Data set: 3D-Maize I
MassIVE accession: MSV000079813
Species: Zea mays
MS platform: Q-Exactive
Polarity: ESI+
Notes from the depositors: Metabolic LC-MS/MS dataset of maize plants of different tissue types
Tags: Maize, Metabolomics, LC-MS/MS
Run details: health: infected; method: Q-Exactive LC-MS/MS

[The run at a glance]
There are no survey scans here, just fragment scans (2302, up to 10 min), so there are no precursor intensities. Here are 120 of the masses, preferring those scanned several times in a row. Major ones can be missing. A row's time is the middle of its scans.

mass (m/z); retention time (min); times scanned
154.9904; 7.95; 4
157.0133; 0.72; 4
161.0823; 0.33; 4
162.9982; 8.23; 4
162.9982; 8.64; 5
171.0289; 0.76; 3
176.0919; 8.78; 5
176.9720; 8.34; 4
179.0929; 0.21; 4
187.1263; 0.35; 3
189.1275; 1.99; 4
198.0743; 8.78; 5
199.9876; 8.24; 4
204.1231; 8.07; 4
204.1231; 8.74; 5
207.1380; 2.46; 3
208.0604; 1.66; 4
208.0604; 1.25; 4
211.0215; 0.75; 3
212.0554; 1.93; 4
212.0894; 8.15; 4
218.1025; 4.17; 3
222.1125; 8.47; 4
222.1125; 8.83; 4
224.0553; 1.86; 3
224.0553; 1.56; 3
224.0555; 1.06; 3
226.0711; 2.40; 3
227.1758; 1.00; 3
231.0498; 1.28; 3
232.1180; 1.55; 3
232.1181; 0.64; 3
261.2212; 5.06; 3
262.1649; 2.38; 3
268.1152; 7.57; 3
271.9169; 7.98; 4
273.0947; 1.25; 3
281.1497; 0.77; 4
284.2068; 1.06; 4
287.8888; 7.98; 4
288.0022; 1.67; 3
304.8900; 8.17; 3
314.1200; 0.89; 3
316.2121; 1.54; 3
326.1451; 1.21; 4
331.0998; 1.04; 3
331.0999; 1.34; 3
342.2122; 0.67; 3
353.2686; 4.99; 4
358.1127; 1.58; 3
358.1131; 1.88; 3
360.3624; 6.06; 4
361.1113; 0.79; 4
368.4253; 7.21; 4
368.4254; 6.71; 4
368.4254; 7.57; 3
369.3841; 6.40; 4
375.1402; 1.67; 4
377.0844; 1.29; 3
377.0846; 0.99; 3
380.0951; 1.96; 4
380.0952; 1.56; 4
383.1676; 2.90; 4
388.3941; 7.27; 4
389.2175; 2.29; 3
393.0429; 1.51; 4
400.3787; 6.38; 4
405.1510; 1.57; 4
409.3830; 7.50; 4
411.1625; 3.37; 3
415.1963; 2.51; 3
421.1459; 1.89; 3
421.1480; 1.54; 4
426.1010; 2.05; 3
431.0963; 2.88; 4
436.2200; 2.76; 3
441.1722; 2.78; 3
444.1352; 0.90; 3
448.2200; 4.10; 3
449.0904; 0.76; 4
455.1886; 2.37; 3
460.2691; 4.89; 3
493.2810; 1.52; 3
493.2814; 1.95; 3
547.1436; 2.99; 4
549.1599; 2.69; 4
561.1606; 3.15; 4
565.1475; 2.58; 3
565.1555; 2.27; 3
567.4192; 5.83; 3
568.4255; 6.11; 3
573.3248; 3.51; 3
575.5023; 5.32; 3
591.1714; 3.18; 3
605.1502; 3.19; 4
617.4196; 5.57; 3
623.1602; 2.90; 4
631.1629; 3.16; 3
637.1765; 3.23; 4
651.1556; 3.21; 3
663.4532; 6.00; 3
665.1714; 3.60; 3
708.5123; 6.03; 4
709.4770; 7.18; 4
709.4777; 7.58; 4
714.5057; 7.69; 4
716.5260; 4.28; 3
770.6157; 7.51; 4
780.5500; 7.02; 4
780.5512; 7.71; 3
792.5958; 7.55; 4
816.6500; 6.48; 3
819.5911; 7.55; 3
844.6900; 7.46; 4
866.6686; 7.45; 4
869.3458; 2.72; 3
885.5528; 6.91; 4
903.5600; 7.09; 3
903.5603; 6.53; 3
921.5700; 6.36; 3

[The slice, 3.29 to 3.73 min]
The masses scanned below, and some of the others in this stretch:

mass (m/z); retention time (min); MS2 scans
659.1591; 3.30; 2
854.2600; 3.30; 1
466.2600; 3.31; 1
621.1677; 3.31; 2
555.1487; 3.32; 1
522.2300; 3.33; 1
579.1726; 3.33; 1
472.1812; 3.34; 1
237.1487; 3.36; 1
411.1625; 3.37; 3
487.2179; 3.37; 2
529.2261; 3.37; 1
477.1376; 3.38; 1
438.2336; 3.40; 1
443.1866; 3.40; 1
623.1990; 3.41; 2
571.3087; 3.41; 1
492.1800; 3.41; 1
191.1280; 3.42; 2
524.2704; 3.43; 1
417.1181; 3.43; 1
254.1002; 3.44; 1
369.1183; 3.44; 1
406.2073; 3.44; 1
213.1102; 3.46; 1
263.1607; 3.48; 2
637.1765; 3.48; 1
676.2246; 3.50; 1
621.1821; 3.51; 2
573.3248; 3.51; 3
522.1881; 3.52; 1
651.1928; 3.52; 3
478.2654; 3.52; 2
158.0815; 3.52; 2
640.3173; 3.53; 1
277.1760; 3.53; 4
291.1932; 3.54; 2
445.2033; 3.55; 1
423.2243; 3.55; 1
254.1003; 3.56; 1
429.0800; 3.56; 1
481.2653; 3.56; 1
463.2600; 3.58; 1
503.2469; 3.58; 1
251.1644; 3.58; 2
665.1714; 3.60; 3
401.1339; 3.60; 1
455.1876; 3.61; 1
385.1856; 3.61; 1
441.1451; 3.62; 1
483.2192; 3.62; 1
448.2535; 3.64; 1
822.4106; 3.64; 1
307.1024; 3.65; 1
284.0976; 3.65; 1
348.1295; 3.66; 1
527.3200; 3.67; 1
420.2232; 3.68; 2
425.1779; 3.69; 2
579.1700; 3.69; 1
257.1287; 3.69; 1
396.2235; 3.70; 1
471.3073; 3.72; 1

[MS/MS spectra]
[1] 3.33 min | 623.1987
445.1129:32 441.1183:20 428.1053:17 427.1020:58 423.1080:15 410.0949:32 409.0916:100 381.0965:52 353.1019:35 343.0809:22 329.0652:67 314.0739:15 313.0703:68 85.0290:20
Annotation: Assigned ions: 427.1020 C22H19O9+, 329.0652 C17H13O7+, 313.0703 C17H13O6+. C29H35O15+; most likely C29H34O15 as [M+H]+. No structure assigned. Confidence 0.77.

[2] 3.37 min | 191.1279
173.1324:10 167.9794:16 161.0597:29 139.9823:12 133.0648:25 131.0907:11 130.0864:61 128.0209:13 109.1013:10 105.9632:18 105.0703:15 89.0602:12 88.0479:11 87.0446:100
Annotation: Assigned product ions: 105.0703 C8H9+, 89.0602 C4H9O2+, 87.0446 C4H7O2+. C9H19O4+; most likely C9H18O4 as [M+H]+. No structure assigned. Some main peaks are unassigned, so the spectrum may be mixed.

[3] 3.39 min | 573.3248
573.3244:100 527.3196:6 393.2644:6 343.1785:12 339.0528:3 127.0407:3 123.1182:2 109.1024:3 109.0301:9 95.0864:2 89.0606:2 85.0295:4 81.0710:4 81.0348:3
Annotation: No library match. No confident formula. Mass differences fit CH2O2 to 527.3196. Low-mass fragments fit 95.0864 C7H11+, 89.0606 C4H9O2+.

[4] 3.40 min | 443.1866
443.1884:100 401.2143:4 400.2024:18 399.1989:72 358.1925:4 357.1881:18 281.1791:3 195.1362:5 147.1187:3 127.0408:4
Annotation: C19H32NaO10+; most likely C19H32O10 as [M+Na]+. No structure assigned. This ion alone may not settle the call. Confidence 0.81.

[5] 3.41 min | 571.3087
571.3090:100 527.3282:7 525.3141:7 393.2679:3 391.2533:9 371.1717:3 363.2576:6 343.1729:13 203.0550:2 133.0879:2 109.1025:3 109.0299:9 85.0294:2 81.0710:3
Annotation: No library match. No confident formula.

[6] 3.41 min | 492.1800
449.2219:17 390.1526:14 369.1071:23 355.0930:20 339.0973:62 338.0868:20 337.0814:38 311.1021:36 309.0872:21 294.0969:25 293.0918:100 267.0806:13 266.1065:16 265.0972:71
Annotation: Peaks explained: 339.0973 C18H15N2O5+, 293.0918 C17H13N2O3+, 265.0972 C16H13N2O2+. Best ion formula, uncertain: C26H26N3O7+. Confidence 0.63.

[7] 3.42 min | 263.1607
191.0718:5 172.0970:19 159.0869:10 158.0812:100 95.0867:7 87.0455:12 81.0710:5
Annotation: Best ion formula, uncertain: C14H24NaO3+. The call may need more than this one scan. Some main peaks are unassigned, so the spectrum may be mixed.

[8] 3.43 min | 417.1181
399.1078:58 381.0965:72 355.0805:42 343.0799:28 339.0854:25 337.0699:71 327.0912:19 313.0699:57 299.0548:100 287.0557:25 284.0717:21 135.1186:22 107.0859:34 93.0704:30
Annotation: Assigned product ions: 399.1078 C21H19O8+, 381.0965 C21H17O7+, 355.0805 C19H15O7+, 337.0699 C19H13O6+, 313.0699 C17H13O6+, 299.0548 C16H11O6+. Tentatively CC1OC(c2c(O)cc(O)c3c(=O)cc(-c4ccc(O)c(O)c4)oc23)CC(O)C1O or a related isomer (C21H20O9, [M+H]+). Confidence 0.50. Class: Flavonoids.
Possible structures for C21H20O9 [M+H]+ (probability):
- CC1OC(c2c(O)cc(O)c3c(=O)cc(-c4ccc(O)c(O)c4)oc23)CC(O)C1O (13%)
- CC1OC(c2c(O)cc3oc(-c4ccc(O)c(O)c4)cc(=O)c3c2O)CC(O)C1O (4%)
- other (83%)

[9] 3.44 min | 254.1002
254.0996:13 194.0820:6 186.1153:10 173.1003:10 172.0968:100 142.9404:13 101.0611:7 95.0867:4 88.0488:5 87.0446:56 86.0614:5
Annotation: C10H17NNaO5+; most likely C10H17NO5 as [M+Na]+. No structure assigned. Confidence 0.91. Class: Carboxylic acids and derivatives. This ion alone may not settle the call.

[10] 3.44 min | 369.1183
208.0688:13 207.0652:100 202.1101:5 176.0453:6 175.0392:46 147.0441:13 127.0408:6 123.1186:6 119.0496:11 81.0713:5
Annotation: Best ion formula, uncertain: C17H21O9+. The call may need more than this one scan. Confidence 0.62.
Possible structures for C17H20O9 [M+H]+ (probability):
- Methyl chlorogenate, COC(=O)C1(O)CC(O)C(O)C(OC(=O)C=Cc2ccc(O)c(O)c2)C1 (26%)
- Methyl-4-O-caffeoylquinate, COC(=O)C1(O)CC(O)C(OC(=O)C=Cc2ccc(O)c(O)c2)C(O)C1 (6%)
- 3-O-caffeoyl-1-methylquinic acid, COC1(C(=O)O)CC(O)C(O)C(OC(=O)C=Cc2ccc(O)c(O)c2)C1 (4%)
- other (64%)

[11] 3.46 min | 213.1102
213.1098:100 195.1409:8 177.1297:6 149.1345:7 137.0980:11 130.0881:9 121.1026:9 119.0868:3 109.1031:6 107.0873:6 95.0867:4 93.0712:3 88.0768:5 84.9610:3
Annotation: Comes out with scan 2, and together they fit one molecule, C9H18O4, as [M+H]+ there and [M+Na]+ here. That would make the ion C9H18NaO4+.

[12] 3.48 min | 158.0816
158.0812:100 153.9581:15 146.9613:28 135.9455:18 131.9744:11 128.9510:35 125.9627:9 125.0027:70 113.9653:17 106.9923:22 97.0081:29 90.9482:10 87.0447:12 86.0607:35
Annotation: The ion is C7H12NO3+. This ion alone may not settle the call. Some main peaks are unassigned, so the spectrum may be mixed.

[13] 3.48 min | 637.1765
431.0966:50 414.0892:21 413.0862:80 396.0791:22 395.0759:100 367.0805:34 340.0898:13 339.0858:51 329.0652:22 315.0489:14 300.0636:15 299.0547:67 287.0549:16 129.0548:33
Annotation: Fragments: 413.0862 C21H17O9+, 395.0759 C21H15O8+, 299.0547 C16H11O6+. C29H33O16+; most likely C29H32O16 as [M+H]+. No structure assigned. Confidence 0.98.

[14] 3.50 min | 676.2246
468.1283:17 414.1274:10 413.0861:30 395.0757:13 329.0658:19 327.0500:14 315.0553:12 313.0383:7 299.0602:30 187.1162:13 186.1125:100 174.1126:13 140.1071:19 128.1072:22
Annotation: Fragments: 413.0861 C21H17O9+, 329.0658 C17H13O7+, 299.0602 C9H15O11+, 186.1125 C9H16NO3+, 140.1071 C8H14NO+, 128.1072 C7H14NO+. Best ion formula, uncertain: C32H38NO15+. Confidence 0.56.

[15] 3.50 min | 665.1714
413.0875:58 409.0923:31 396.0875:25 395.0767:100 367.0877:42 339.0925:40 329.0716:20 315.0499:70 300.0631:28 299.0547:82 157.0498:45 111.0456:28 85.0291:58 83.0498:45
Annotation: Assigned ions: 395.0767 C21H15O8+, 299.0547 C16H11O6+. C30H33O17+; most likely C30H32O17 as [M+H]+. No structure assigned. Confidence 0.98.

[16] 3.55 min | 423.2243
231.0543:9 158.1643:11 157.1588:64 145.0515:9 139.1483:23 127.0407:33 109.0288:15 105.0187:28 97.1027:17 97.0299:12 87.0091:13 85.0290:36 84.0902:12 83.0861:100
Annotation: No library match. No confident formula. Low-mass fragments fit 139.1483 C10H19+, 109.0288 C6H5O2+, 105.0187 C3H5O4+, 85.0290 C4H5O2+, 83.0861 C6H11+.

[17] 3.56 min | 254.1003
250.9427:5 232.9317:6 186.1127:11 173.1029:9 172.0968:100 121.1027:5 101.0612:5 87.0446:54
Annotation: C10H17NNaO5+; most likely C10H17NO5 as [M+Na]+. No structure assigned. Confidence 0.91. Class: Carboxylic acids and derivatives. This ion alone may not settle the call.

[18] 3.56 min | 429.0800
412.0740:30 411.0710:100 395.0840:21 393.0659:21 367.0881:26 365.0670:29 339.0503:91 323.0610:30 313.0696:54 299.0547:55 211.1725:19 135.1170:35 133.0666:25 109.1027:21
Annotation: Fragment formulas: 411.0710 C21H15O9+, 365.0670 C20H13O7+, 339.0503 C18H11O7+, 299.0547 C16H11O6+. Best ion formula, uncertain: C21H17O10+.

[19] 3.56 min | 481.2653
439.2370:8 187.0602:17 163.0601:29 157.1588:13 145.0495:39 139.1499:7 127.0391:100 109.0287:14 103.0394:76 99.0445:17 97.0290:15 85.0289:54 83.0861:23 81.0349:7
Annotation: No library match. No confident formula. Mass differences fit C12H20O10 to 157.1588. Low-mass fragments fit 127.0391 C6H7O3+, 103.0394 C4H7O3+, 99.0445 C5H7O2+, 85.0289 C4H5O2+, 83.0861 C6H11+.

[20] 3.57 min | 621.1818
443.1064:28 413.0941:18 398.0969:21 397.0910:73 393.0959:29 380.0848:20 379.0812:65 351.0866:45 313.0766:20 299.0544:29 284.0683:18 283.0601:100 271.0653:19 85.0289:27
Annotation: C29H33O15+; most likely C29H32O15 as [M+H]+. No structure assigned. A better scan would help confirm this. Confidence 0.85.

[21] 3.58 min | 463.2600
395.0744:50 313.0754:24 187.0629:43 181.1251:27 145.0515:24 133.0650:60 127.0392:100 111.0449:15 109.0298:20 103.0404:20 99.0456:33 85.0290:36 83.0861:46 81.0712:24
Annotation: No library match. No confident formula. Low-mass fragments fit 127.0392 C6H7O3+, 111.0449 C6H7O2+, 85.0290 C4H5O2+, 83.0861 C6H11+.

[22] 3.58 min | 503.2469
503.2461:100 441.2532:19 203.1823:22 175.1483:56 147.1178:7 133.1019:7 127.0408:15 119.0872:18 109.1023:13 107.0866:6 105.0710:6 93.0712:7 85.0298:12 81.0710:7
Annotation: Best ion formula, uncertain: C20H35N6O9+. The call may need more than this one scan. Confidence 0.55.

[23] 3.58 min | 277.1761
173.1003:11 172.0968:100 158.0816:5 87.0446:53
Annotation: Fragment formulas: 172.0968 C8H14NO3+, 158.0816 C7H12NO3+, 87.0446 C4H7O2+. Best ion formula, uncertain: C12H25N2O5+. Confidence 0.90.

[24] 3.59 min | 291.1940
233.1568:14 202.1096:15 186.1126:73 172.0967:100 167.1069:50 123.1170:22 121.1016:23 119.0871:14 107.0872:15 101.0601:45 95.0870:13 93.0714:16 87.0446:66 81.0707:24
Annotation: Best ion formula, uncertain: C18H27O3+. A better scan would help confirm this.

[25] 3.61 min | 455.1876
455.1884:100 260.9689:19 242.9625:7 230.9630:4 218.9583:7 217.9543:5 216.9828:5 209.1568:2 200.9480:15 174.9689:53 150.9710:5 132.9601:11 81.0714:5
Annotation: Best ion formula, uncertain: C20H32NaO10+. This ion alone may not settle the call.

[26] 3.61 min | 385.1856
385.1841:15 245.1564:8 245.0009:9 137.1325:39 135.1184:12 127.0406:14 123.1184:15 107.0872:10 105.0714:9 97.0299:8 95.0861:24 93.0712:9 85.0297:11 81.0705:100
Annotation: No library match. No confident formula. Low-mass fragments fit 137.1325 C10H17+, 95.0861 C7H11+, 81.0705 C6H9+.

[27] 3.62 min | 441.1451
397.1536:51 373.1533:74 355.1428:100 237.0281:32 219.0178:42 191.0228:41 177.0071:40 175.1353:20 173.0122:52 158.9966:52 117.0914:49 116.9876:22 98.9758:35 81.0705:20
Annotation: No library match. No confident formula. Low-mass fragments fit 117.0914 C6H13O2+, 81.0705 C6H9+.

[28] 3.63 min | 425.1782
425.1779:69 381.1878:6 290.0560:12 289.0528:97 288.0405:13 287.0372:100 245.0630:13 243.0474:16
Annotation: Assigned ions: 289.0528 C9H14NaO9+, 287.0372 C9H12NaO9+, 243.0474 C8H12NaO7+. C19H30NaO9+; most likely C19H30O9 as [M+Na]+. No structure assigned. Confidence 0.98.
Possible structures for C19H30O9 [M+Na]+ (probability):
- C=CC(C)(CCC=C(C)C)OC1OC(COC(=O)CC(=O)O)C(O)C(O)C1O (49%)
- CC(C)=CCCC(C)=CCOC1OC(COC(=O)CC(=O)O)C(O)C(O)C1O (18%)
- other (33%)

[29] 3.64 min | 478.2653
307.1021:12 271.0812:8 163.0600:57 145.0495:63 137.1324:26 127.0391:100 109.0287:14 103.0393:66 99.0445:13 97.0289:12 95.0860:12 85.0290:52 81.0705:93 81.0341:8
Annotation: Assigned product ions: 163.0600 C6H11O5+, 145.0495 C6H9O4+, 127.0391 C6H7O3+, 103.0393 C4H7O3+, 85.0290 C4H5O2+, 81.0705 C6H9+. Tentatively C=CC(C)(CCC=C(C)C)OC1OC(COC(=O)CC(C)(O)CC(=O)O)C(O)C(O)C1O or a related isomer (C22H36O10, [M+NH4]+). Confidence 0.51. Class: Saccharolipids.
Possible structures for C22H36O10 [M+NH4]+ (probability):
- C=CC(C)(CCC=C(C)C)OC1OC(COC(=O)CC(C)(O)CC(=O)O)C(O)C(O)C1O (37%)
- CC(C)=CCCC(C)=CCOC1OC(COC(=O)CC(C)(O)CC(=O)O)C(O)C(O)C1O (in silico) (3%)
- other (60%)

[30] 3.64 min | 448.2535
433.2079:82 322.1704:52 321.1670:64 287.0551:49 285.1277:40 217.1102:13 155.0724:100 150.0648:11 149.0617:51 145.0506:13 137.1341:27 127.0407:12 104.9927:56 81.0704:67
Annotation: Best ion formula, uncertain: C21H38NO9+. The call may need more than this one scan.

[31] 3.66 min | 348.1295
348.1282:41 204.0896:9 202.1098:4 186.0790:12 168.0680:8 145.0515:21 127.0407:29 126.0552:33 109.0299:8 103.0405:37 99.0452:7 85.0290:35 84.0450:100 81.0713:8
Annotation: The ion is C14H22NO9+. This ion alone may not settle the call. Confidence 0.95.

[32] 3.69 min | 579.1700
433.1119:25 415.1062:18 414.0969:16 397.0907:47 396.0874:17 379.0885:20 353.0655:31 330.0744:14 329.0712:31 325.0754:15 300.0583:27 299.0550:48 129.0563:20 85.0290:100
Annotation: Fragments: 299.0550 C16H11O6+, 85.0290 C4H5O2+. C27H31O14+; most likely C27H30O14 as [M+H]+. No structure assigned. Confidence 0.98. Class: Flavonoids.

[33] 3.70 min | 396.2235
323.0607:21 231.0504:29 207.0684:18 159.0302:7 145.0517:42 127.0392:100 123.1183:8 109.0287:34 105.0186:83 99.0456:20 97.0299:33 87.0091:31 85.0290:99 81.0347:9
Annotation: Best ion formula, uncertain: C17H34NO9+. This ion alone may not settle the call. Confidence 0.78.

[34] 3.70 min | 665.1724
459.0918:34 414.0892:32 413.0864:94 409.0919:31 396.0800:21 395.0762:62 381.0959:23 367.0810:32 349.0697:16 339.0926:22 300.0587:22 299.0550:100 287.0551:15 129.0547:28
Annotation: Assigned ions: 459.0918 C22H19O11+, 413.0864 C21H17O9+, 395.0762 C21H15O8+, 299.0550 C16H11O6+. C30H33O17+; most likely C30H32O17 as [M+H]+. No structure assigned. Confidence 0.94.

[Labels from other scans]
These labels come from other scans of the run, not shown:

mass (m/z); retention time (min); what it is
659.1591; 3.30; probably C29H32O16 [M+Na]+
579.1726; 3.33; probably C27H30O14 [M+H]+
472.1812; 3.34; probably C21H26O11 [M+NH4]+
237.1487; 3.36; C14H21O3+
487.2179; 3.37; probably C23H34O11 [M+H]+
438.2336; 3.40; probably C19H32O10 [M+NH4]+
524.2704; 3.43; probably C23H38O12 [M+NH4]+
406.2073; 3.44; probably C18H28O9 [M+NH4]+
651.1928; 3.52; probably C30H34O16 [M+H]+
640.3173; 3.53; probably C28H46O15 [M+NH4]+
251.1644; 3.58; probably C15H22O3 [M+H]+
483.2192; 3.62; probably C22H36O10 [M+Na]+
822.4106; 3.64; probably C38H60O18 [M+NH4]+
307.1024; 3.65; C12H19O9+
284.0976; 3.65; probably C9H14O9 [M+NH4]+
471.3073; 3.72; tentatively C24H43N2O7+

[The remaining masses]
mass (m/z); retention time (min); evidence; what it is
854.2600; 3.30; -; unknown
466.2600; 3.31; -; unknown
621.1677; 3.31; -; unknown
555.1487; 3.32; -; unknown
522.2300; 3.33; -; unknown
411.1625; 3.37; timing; probably [M+Na]+ of the molecule that gives 406.2073 (C18H28O9)
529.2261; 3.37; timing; probably [M+Na]+ of the molecule that gives 524.2704 (C23H38O12)
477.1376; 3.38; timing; probably [M+Na]+ of the molecule that gives 472.1812 (C21H26O11)
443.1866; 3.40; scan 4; probably C19H32O10 [M+Na]+
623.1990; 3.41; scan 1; probably C29H34O15 [M+H]+
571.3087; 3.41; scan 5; unknown
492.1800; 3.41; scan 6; tentatively C26H26N3O7+
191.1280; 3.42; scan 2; probably C9H18O4 [M+H]+ (the spectrum may be mixed)
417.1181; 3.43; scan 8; tentatively CC1OC(c2c(O)cc(O)c3c(=O)cc(-c4ccc(O)c(O)c4)oc23)CC(O)C1O or an isomer, C21H20O9 [M+H]+
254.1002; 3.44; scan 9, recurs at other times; probably C10H17NO5 [M+Na]+ (perhaps background, or a peak's tail)
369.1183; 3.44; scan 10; tentatively C17H21O9+
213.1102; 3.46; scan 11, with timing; probably [M+Na]+ of the molecule that gives 191.1280 (C9H18O4)
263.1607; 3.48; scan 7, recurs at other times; tentatively C14H24NaO3+ (the spectrum may be mixed) (perhaps background, or a peak's tail)
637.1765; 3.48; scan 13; probably C29H32O16 [M+H]+
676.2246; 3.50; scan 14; tentatively C32H38NO15+
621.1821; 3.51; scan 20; probably C29H32O15 [M+H]+
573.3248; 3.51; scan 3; unknown
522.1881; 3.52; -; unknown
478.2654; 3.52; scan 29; tentatively C=CC(C)(CCC=C(C)C)OC1OC(COC(=O)CC(C)(O)CC(=O)O)C(O)C(O)C1O or an isomer, C22H36O10 [M+NH4]+
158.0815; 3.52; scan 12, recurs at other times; probably C7H12NO3+ (the spectrum may be mixed) (perhaps background, or a peak's tail)
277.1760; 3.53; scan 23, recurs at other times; tentatively C12H25N2O5+ (perhaps background, or a peak's tail)
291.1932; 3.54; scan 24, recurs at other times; tentatively C18H27O3+ (perhaps background, or a peak's tail)
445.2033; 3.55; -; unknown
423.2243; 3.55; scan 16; unknown
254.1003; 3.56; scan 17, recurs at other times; probably C10H17NO5 [M+Na]+ (perhaps background, or a peak's tail)
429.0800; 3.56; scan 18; tentatively C21H17O10+
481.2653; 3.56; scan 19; unknown
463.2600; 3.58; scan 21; unknown
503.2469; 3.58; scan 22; tentatively C20H35N6O9+
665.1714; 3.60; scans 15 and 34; probably C30H32O17 [M+H]+
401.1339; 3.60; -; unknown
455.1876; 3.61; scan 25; tentatively C20H32NaO10+
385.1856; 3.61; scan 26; unknown
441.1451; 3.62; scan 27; unknown
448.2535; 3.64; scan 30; tentatively C21H38NO9+
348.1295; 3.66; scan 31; probably C14H22NO9+
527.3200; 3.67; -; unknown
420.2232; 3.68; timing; probably [M+NH4]+ of the molecule that gives 425.1779 (C19H30O9)
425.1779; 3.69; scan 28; probably C19H30O9 [M+Na]+
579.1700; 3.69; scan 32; probably C27H30O14 [M+H]+
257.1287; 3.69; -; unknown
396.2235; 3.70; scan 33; tentatively C17H34NO9+

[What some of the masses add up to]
- At 3.34 min, 2 masses probably come from one molecule, C21H26O11: 472.1812 [M+NH4]+ and 477.1376 [M+Na]+.
- At 3.42 min, 2 masses probably come from one molecule, C9H18O4: 191.1280 [M+H]+ and 213.1102 [M+Na]+.
- At 3.43 min, 2 masses probably come from one molecule, C23H38O12: 524.2704 [M+NH4]+ and 529.2261 [M+Na]+.
- At 3.44 min, 2 masses probably come from one molecule, C18H28O9: 406.2073 [M+NH4]+ and 411.1625 [M+Na]+.
- At 3.69 min, 2 masses probably come from one molecule, C19H30O9: 425.1779 [M+Na]+ and 420.2232 [M+NH4]+.